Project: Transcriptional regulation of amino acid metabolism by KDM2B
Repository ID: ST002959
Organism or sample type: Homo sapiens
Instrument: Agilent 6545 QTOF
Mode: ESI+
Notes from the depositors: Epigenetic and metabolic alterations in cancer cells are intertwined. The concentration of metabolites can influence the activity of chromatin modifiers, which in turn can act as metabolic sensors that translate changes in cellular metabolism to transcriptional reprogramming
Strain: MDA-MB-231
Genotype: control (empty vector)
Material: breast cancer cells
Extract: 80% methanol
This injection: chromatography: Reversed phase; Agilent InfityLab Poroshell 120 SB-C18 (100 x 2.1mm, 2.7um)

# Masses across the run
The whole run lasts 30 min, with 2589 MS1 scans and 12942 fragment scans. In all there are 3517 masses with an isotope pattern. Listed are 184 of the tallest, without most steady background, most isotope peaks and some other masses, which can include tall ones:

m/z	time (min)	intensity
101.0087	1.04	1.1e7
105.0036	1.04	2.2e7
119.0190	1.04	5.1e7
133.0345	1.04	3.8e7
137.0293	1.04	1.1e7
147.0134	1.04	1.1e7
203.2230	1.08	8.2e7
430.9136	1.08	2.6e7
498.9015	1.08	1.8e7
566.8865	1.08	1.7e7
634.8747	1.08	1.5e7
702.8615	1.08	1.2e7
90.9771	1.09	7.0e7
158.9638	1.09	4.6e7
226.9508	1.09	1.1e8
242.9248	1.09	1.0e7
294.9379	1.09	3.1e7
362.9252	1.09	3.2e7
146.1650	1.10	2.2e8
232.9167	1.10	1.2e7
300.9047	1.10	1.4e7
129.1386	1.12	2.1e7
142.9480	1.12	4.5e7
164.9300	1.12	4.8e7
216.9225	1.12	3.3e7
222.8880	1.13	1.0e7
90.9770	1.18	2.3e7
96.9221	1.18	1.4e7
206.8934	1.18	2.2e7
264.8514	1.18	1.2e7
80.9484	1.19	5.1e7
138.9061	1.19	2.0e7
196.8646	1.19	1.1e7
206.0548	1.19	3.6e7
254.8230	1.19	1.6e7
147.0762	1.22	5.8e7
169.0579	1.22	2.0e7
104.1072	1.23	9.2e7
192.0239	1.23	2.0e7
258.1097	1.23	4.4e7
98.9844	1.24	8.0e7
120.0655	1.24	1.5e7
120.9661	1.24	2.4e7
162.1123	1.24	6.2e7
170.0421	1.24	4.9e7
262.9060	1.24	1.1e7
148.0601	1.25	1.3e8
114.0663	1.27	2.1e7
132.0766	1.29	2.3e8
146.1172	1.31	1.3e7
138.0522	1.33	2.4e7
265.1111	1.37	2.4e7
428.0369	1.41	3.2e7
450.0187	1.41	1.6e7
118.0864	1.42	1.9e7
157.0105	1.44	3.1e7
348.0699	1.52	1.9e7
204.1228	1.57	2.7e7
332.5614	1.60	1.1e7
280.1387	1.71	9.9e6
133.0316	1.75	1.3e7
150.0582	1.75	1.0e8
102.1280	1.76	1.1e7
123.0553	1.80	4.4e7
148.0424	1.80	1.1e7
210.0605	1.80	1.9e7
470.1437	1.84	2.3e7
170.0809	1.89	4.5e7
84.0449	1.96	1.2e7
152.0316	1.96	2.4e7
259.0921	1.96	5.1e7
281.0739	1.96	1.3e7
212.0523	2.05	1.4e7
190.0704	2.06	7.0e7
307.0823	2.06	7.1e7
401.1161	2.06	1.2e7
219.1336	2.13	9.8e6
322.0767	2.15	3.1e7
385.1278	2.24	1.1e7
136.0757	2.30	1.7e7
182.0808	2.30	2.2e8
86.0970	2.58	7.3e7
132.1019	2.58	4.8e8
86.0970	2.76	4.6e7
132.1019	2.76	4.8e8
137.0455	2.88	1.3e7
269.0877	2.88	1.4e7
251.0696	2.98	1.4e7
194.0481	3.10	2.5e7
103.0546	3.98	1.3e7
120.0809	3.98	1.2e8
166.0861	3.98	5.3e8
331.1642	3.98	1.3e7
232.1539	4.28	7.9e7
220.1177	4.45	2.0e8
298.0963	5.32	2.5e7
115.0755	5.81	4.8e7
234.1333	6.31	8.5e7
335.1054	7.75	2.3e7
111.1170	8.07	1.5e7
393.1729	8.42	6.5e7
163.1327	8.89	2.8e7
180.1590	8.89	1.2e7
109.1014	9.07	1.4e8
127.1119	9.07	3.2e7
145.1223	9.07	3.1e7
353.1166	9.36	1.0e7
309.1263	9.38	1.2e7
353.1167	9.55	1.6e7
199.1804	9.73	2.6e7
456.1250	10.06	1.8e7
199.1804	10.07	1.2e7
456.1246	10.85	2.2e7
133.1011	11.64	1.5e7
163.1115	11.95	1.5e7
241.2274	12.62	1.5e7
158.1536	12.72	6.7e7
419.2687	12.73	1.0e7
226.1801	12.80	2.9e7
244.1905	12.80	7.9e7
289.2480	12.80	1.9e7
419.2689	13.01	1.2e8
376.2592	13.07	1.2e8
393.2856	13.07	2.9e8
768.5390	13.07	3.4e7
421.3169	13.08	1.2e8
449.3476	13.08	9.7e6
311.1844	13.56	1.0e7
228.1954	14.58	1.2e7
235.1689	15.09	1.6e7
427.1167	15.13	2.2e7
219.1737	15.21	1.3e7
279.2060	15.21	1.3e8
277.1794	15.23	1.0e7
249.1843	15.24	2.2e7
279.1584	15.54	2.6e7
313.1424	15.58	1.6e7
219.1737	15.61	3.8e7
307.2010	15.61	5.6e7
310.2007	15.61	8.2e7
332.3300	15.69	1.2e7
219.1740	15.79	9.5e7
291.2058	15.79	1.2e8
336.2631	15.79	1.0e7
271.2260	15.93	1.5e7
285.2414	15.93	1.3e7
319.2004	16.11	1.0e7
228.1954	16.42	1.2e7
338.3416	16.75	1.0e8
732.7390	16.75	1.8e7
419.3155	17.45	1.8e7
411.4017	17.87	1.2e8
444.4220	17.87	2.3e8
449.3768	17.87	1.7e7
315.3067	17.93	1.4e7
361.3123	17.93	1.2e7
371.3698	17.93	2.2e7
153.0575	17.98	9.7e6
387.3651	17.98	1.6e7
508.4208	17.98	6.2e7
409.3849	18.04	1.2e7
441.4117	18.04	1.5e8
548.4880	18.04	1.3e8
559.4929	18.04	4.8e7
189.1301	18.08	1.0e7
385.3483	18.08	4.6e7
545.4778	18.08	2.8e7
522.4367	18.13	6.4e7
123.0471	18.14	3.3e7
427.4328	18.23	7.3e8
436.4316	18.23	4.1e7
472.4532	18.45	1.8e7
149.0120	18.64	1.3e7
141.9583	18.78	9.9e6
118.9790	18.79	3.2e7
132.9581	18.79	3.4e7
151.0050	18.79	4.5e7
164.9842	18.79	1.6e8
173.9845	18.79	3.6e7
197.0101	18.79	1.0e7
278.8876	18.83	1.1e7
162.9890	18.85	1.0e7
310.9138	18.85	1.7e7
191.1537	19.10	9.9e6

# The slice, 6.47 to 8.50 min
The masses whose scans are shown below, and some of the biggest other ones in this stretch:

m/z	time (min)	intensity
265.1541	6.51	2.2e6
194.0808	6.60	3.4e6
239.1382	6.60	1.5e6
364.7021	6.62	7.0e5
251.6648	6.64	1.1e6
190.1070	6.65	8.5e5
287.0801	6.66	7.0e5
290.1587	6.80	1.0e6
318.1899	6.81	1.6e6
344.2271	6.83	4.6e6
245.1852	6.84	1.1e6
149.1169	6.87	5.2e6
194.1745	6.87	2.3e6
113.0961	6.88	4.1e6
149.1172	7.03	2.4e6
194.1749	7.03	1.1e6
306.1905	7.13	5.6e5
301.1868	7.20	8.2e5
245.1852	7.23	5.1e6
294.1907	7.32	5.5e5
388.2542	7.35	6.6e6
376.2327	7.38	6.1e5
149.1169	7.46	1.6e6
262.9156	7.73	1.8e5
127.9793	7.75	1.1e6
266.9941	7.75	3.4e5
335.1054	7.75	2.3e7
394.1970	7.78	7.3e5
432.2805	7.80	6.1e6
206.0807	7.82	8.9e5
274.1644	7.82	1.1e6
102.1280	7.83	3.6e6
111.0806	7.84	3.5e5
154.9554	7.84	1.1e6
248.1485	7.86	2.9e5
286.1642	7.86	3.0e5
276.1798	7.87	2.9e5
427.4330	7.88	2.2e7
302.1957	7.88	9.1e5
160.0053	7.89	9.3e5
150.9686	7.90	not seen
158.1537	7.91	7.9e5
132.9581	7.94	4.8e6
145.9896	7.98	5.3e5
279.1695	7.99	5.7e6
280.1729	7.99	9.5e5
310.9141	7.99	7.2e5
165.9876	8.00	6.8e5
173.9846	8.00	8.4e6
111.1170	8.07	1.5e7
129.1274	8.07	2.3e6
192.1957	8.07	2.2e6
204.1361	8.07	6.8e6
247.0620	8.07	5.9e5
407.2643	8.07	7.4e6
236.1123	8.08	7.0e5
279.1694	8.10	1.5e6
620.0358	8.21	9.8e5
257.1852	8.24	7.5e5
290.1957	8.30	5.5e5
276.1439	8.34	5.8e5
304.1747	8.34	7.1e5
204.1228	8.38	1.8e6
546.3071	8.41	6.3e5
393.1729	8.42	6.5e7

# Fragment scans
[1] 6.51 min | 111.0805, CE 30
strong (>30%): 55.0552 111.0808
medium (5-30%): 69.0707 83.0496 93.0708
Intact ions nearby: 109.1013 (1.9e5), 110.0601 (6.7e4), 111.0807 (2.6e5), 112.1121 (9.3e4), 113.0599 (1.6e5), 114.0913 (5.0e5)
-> Likely formula C7H10O ([M+H]+, ion C7H11O+).
Annotated peaks:
  111.0808 C7H11O+ (precursor)
  93.0708 C7H9+
  83.0496 C5H7O+
  69.0707 C5H9+
  55.0552 C4H7+

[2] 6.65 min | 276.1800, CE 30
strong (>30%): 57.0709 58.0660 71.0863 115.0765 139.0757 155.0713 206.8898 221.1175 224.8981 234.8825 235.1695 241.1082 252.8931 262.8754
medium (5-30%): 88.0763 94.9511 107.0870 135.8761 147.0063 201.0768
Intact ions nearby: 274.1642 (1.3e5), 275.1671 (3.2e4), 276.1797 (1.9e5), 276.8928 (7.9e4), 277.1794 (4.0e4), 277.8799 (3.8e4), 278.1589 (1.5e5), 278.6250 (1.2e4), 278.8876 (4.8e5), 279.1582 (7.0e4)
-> Best ion formula, uncertain: C13H26NO5+. A better scan would help confirm this. Some main peaks are unassigned, so the spectrum may be mixed.

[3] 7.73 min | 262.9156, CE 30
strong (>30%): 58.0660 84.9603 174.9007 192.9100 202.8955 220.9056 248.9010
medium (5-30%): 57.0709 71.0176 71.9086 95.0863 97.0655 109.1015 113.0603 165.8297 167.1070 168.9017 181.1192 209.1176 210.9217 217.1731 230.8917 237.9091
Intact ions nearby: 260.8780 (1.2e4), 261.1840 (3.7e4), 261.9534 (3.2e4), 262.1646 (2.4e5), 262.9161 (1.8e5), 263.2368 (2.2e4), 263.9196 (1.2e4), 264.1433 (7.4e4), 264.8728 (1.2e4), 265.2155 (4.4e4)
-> Likely inorganic or metal-containing ion. The spectrum may be mixed.

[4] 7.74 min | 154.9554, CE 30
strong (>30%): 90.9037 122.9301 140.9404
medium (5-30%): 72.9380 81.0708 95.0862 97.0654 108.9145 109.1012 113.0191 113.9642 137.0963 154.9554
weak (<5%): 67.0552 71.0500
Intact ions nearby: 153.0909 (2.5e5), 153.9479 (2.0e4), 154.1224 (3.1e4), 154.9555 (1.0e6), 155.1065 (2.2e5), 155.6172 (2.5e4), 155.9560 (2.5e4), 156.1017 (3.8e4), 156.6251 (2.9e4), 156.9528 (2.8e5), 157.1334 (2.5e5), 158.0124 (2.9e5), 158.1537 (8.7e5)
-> Precursor loses CH4O to 122.9301.

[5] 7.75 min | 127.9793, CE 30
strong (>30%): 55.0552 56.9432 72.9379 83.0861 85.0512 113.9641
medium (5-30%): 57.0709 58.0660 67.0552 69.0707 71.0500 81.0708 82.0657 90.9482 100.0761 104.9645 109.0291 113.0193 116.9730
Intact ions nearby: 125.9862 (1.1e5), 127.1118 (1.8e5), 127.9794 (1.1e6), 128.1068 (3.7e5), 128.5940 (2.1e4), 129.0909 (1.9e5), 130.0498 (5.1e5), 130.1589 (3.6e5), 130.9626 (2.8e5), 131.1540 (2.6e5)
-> Probably not a sample metabolite as such: iron adduct ion, FeC3H6NO+.

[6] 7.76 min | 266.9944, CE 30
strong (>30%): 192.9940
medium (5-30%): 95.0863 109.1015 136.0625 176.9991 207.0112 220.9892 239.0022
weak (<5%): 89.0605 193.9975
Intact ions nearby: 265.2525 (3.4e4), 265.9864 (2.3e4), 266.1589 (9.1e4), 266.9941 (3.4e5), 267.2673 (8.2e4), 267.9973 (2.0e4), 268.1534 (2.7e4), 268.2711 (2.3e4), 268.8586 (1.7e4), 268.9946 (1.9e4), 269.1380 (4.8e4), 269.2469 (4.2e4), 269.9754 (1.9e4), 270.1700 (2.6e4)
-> No confident match or formula.

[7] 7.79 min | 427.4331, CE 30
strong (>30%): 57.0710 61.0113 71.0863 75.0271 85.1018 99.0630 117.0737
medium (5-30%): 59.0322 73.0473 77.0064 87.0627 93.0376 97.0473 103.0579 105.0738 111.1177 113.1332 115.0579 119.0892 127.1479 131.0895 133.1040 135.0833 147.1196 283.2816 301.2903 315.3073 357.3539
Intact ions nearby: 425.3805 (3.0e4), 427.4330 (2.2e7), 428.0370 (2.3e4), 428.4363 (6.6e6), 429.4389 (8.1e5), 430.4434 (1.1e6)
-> Small ions: 113.1332 C8H17+, 111.1177 C8H15+, 85.1018 C6H13+, 71.0863 C5H11+.

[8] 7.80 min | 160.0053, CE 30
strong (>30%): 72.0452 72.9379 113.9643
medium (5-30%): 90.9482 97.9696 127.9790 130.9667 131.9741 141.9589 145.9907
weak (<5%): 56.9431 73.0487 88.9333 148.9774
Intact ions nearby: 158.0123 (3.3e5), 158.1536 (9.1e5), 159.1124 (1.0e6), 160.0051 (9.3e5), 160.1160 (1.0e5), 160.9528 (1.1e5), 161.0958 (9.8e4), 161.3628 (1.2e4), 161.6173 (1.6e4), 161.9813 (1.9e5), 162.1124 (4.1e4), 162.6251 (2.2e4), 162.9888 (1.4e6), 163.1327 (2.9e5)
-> Likely inorganic or metal-containing ion.

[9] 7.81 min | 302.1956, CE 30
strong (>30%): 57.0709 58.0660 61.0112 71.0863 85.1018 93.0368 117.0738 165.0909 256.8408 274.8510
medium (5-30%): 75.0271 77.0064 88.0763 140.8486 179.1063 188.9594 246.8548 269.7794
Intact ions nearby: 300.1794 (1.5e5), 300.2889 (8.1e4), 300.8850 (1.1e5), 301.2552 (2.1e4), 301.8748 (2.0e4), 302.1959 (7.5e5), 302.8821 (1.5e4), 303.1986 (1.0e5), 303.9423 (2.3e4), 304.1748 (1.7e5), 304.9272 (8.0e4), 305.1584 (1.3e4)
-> Composition C15H28NO5+; not identified further. A better scan would help confirm this. Some main peaks are unassigned, so the spectrum may be mixed.

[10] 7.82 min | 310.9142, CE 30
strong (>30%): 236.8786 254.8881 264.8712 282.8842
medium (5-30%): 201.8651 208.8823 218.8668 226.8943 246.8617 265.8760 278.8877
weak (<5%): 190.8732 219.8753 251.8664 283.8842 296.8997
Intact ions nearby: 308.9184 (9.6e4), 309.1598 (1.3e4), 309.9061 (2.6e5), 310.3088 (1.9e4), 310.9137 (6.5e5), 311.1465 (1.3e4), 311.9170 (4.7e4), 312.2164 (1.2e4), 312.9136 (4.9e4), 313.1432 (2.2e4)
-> Likely inorganic or metal-containing ion.

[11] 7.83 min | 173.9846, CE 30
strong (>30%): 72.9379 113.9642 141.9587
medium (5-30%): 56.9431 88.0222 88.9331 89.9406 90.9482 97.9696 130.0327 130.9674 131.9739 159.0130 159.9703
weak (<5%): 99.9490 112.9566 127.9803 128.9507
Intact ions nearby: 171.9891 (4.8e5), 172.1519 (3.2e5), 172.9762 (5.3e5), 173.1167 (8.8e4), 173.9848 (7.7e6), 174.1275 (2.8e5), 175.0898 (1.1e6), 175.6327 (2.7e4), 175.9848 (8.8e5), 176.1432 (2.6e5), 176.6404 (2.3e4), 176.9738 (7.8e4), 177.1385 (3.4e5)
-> Likely inorganic or metal-containing ion.

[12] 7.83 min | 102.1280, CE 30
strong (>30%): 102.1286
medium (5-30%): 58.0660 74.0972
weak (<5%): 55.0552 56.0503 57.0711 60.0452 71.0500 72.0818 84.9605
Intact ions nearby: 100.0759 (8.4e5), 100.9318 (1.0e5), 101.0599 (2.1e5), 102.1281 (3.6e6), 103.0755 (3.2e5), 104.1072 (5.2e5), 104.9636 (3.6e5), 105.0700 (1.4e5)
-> [M+H]+ of C6H15N, probably Triethylamine, CCN(CC)CC. Likely class: Organonitrogen compounds.
Ranked candidates for C6H15N [M+H]+:
  76% Triethylamine, CCN(CC)CC
  24% none of these
Annotated peaks:
  102.1286 C6H16N+ (precursor)
  74.0972 C4H12N+
  72.0818 C4H10N+
  58.0660 C3H8N+
  57.0711 C4H9+
  55.0552 C4H7+

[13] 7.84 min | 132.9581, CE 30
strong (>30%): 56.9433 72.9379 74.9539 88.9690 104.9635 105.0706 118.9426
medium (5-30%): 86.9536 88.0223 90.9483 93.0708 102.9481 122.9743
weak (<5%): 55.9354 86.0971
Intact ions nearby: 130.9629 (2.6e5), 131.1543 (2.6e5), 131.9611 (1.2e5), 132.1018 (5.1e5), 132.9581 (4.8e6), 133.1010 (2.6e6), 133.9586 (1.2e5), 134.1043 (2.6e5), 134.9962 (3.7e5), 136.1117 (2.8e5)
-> Likely inorganic or metal-containing ion.

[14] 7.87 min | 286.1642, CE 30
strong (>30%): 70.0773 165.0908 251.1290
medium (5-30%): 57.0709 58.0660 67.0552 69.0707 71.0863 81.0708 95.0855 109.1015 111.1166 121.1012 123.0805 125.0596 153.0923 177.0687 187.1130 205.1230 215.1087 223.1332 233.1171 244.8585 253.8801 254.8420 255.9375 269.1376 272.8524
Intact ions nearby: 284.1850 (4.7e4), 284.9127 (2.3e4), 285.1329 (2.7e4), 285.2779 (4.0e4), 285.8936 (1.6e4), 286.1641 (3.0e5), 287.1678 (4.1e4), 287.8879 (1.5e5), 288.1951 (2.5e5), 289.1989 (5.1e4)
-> Likely formula C14H20O5 ([M+NH4]+, ion C14H24NO5+).
Annotated peaks:
  251.1290 C14H19O4+
  223.1332 C13H19O3+
  205.1230 C13H17O2+
  187.1130 C13H15O+
  165.0908 C10H13O2+
  153.0923 C9H13O2+
  125.0596 C7H9O2+
  123.0805 C8H11O+
  121.1012 C9H13+
  111.1166 C8H15+
  109.1015 C8H13+
  95.0855 C7H11+
  81.0708 C6H9+
  71.0863 C5H11+
  69.0707 C5H9+
  67.0552 C5H7+
  57.0709 C4H9+

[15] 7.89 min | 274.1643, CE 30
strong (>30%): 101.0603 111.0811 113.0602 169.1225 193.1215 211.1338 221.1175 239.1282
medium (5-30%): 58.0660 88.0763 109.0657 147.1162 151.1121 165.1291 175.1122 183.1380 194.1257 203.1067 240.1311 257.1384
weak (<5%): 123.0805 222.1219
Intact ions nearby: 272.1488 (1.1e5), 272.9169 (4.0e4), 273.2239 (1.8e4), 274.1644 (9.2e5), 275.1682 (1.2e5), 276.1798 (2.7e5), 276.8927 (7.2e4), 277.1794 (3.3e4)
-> Likely formula C13H20O5 ([M+NH4]+, ion C13H24NO5+).
Ranked candidates for C13H20O5 [M+NH4]+:
  37% CC1CC(C)(C2OC(=O)C(C)C(O)C2C)OC1=O
  8% CC(=O)C1(C)CC2(O)CC(C)(C(C)=O)OC2(C)O1
  55% none of these
Annotated peaks:
  257.1384 C13H21O5+
  239.1282 C13H19O4+
  221.1175 C13H17O3+
  211.1338 C12H19O3+
  203.1067 C13H15O2+
  183.1380 C11H19O2+
  175.1122 C12H15O+
  169.1225 C10H17O2+
  151.1121 C10H15O+
  123.0805 C8H11O+
  113.0602 C6H9O2+
  111.0811 C7H11O+
  109.0657 C7H9O+
  101.0603 C5H9O2+

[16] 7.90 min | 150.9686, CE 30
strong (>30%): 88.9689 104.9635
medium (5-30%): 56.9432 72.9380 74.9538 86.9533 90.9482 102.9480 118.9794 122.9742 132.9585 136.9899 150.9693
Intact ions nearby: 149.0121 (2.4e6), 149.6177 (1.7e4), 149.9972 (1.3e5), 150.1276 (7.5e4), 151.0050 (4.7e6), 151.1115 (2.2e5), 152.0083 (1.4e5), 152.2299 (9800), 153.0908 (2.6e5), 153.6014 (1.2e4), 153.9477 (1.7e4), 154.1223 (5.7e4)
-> Likely inorganic or metal-containing ion.

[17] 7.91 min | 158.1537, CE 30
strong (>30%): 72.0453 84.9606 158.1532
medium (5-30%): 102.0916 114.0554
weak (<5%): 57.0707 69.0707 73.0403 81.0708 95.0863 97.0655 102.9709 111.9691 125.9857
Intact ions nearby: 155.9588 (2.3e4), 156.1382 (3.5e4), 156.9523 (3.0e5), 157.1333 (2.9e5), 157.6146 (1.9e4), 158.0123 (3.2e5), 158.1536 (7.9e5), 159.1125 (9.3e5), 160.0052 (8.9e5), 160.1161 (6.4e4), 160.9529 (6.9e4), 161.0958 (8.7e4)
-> Likely formula C9H19NO ([M+H]+, ion C9H20NO+).

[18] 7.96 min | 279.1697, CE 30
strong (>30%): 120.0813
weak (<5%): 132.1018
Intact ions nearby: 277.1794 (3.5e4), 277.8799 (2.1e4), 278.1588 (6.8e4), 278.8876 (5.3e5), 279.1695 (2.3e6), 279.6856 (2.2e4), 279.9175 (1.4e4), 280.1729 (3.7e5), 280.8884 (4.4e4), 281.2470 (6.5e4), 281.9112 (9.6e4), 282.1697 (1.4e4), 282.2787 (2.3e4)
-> C15H22N2O3, seen as [M+H]+. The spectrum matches H-Phe-Leu-OH, CC(C)CC(NC(=O)C(N)Cc1ccccc1)C(=O)O (MSI level 2). Alternative with the same formula: Phenylalanylisoleucine (CCC(C)C(NC(=O)C(N)Cc1ccccc1)C(=O)O).
Annotated peaks:
  132.1018 C6H14NO2+
  120.0813 C8H10N+

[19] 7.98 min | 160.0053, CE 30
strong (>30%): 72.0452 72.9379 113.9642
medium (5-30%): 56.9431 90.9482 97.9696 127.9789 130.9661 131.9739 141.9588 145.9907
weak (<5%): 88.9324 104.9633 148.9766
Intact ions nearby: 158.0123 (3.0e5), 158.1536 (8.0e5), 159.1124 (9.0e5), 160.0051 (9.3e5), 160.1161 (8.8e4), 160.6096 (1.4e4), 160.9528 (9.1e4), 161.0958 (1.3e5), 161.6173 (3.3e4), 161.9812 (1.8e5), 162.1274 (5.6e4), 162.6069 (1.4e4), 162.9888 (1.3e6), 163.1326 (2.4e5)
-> Likely inorganic or metal-containing ion.

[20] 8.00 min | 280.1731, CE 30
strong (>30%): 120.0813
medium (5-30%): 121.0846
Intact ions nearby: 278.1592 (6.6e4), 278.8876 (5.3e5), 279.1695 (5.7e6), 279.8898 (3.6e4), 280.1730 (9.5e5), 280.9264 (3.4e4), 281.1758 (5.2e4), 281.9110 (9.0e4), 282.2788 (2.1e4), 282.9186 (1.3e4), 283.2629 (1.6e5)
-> [M+H]+ of C15H22N2O3; a weak lead is H-Phe-Leu-OH, CC(C)CC(NC(=O)C(N)Cc1ccccc1)C(=O)O or something close to it. The selected precursor is its M+1 isotope peak.

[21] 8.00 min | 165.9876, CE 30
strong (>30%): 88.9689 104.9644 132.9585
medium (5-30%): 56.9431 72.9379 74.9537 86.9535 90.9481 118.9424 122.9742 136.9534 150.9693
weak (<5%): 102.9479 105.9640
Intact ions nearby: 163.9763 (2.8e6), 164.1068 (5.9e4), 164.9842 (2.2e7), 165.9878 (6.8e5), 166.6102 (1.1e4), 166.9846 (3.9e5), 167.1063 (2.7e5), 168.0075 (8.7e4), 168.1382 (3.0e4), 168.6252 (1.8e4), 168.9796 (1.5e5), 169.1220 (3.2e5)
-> Likely inorganic or metal-containing ion.

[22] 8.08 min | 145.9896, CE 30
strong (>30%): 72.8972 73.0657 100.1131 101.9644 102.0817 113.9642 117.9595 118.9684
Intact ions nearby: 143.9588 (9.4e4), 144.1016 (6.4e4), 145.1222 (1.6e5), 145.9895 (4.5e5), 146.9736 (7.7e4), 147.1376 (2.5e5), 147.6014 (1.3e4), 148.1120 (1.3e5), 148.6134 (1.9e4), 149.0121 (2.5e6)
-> Likely inorganic or metal-containing ion.

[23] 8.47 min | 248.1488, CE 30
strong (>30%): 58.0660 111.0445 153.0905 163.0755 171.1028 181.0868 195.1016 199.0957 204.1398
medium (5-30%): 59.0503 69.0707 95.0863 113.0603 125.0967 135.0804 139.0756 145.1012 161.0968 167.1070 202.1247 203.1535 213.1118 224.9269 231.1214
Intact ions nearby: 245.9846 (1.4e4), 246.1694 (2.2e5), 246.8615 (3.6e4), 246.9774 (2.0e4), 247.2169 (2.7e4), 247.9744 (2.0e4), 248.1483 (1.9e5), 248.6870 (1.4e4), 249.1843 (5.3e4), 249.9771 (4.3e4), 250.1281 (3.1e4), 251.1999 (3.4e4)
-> Best ion formula, uncertain: C11H22NO5+.
Annotated peaks:
  195.1016 C11H15O3+
  181.0868 C10H13O3+
  171.1028 C9H15O3+
  167.1070 C10H15O2+
  163.0755 C10H11O2+
  139.0756 C8H11O2+
  135.0804 C9H11O+
  125.0967 C8H13O+
  113.0603 C6H9O2+
  111.0445 C6H7O2+
  95.0863 C7H11+
  69.0707 C5H9+
  59.0503 C3H7O+

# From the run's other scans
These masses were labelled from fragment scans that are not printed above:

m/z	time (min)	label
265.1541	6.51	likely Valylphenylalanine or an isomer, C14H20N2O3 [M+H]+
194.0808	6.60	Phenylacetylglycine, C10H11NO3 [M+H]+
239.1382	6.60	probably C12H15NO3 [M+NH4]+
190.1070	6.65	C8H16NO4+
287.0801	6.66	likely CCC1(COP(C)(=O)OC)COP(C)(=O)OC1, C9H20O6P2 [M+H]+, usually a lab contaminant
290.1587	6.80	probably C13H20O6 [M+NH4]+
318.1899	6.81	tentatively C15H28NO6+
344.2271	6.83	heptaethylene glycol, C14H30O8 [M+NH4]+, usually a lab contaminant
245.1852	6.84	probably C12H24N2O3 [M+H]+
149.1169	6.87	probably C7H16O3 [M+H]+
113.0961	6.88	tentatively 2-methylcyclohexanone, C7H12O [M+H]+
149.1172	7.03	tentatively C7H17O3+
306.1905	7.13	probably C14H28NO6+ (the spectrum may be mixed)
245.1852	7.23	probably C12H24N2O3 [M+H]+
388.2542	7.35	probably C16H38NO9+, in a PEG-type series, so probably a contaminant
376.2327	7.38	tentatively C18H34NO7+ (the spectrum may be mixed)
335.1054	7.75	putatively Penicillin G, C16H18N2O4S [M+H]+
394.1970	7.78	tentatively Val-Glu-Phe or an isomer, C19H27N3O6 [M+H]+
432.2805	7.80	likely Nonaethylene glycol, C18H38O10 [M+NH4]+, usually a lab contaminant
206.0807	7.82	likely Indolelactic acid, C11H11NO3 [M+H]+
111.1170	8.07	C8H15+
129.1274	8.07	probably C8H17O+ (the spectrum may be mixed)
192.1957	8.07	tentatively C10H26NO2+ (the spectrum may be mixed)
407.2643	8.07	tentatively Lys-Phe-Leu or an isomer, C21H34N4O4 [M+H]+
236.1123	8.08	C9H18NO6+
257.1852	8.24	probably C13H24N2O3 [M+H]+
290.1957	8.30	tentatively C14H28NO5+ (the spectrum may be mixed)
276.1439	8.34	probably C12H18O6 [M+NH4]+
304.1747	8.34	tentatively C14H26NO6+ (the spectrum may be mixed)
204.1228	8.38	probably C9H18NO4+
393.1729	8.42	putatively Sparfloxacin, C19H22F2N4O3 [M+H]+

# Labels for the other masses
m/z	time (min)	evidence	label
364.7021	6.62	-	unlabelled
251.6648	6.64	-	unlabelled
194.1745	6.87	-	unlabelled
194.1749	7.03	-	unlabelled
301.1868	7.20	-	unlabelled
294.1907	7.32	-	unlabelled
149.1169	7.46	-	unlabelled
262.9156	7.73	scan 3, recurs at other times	probably an inorganic or metal-containing ion (perhaps background, or a peak's tail)
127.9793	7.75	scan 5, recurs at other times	probably an iron adduct ion (perhaps background, or a peak's tail)
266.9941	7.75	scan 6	unlabelled
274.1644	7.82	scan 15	probably C13H20O5 [M+NH4]+
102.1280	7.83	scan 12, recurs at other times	likely Triethylamine, C6H15N [M+H]+, usually a lab contaminant (perhaps background, or a peak's tail)
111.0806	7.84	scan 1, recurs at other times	probably C7H10O [M+H]+ (perhaps background, or a peak's tail)
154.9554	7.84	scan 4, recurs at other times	unlabelled (perhaps background, or a peak's tail)
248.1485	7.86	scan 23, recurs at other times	tentatively C11H22NO5+ (perhaps background, or a peak's tail)
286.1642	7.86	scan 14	probably C14H20O5 [M+NH4]+
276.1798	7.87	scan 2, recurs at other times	tentatively C13H26NO5+ (the spectrum may be mixed) (perhaps background, or a peak's tail)
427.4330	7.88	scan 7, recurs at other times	unlabelled (perhaps background, or a peak's tail)
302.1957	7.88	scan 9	probably C15H28NO5+ (the spectrum may be mixed)
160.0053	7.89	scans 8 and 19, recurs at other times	probably an inorganic or metal-containing ion (perhaps background, or a peak's tail)
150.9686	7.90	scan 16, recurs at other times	probably an inorganic or metal-containing ion (not in the survey scan, so doubtful) (perhaps background, or a peak's tail)
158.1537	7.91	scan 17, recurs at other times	probably C9H19NO [M+H]+ (perhaps background, or a peak's tail)
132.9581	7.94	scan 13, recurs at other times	probably an inorganic or metal-containing ion (perhaps background, or a peak's tail)
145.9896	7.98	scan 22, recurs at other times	probably an inorganic or metal-containing ion (perhaps background, or a peak's tail)
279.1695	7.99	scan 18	putatively H-Phe-Leu-OH or an isomer, C15H22N2O3 [M+H]+
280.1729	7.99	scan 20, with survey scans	probably an isotope peak of 279.1695
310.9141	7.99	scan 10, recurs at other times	probably an inorganic or metal-containing ion (perhaps background, or a peak's tail)
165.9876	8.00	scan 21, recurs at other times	probably an inorganic or metal-containing ion (perhaps background, or a peak's tail)
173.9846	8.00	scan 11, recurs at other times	probably an inorganic or metal-containing ion (perhaps background, or a peak's tail)
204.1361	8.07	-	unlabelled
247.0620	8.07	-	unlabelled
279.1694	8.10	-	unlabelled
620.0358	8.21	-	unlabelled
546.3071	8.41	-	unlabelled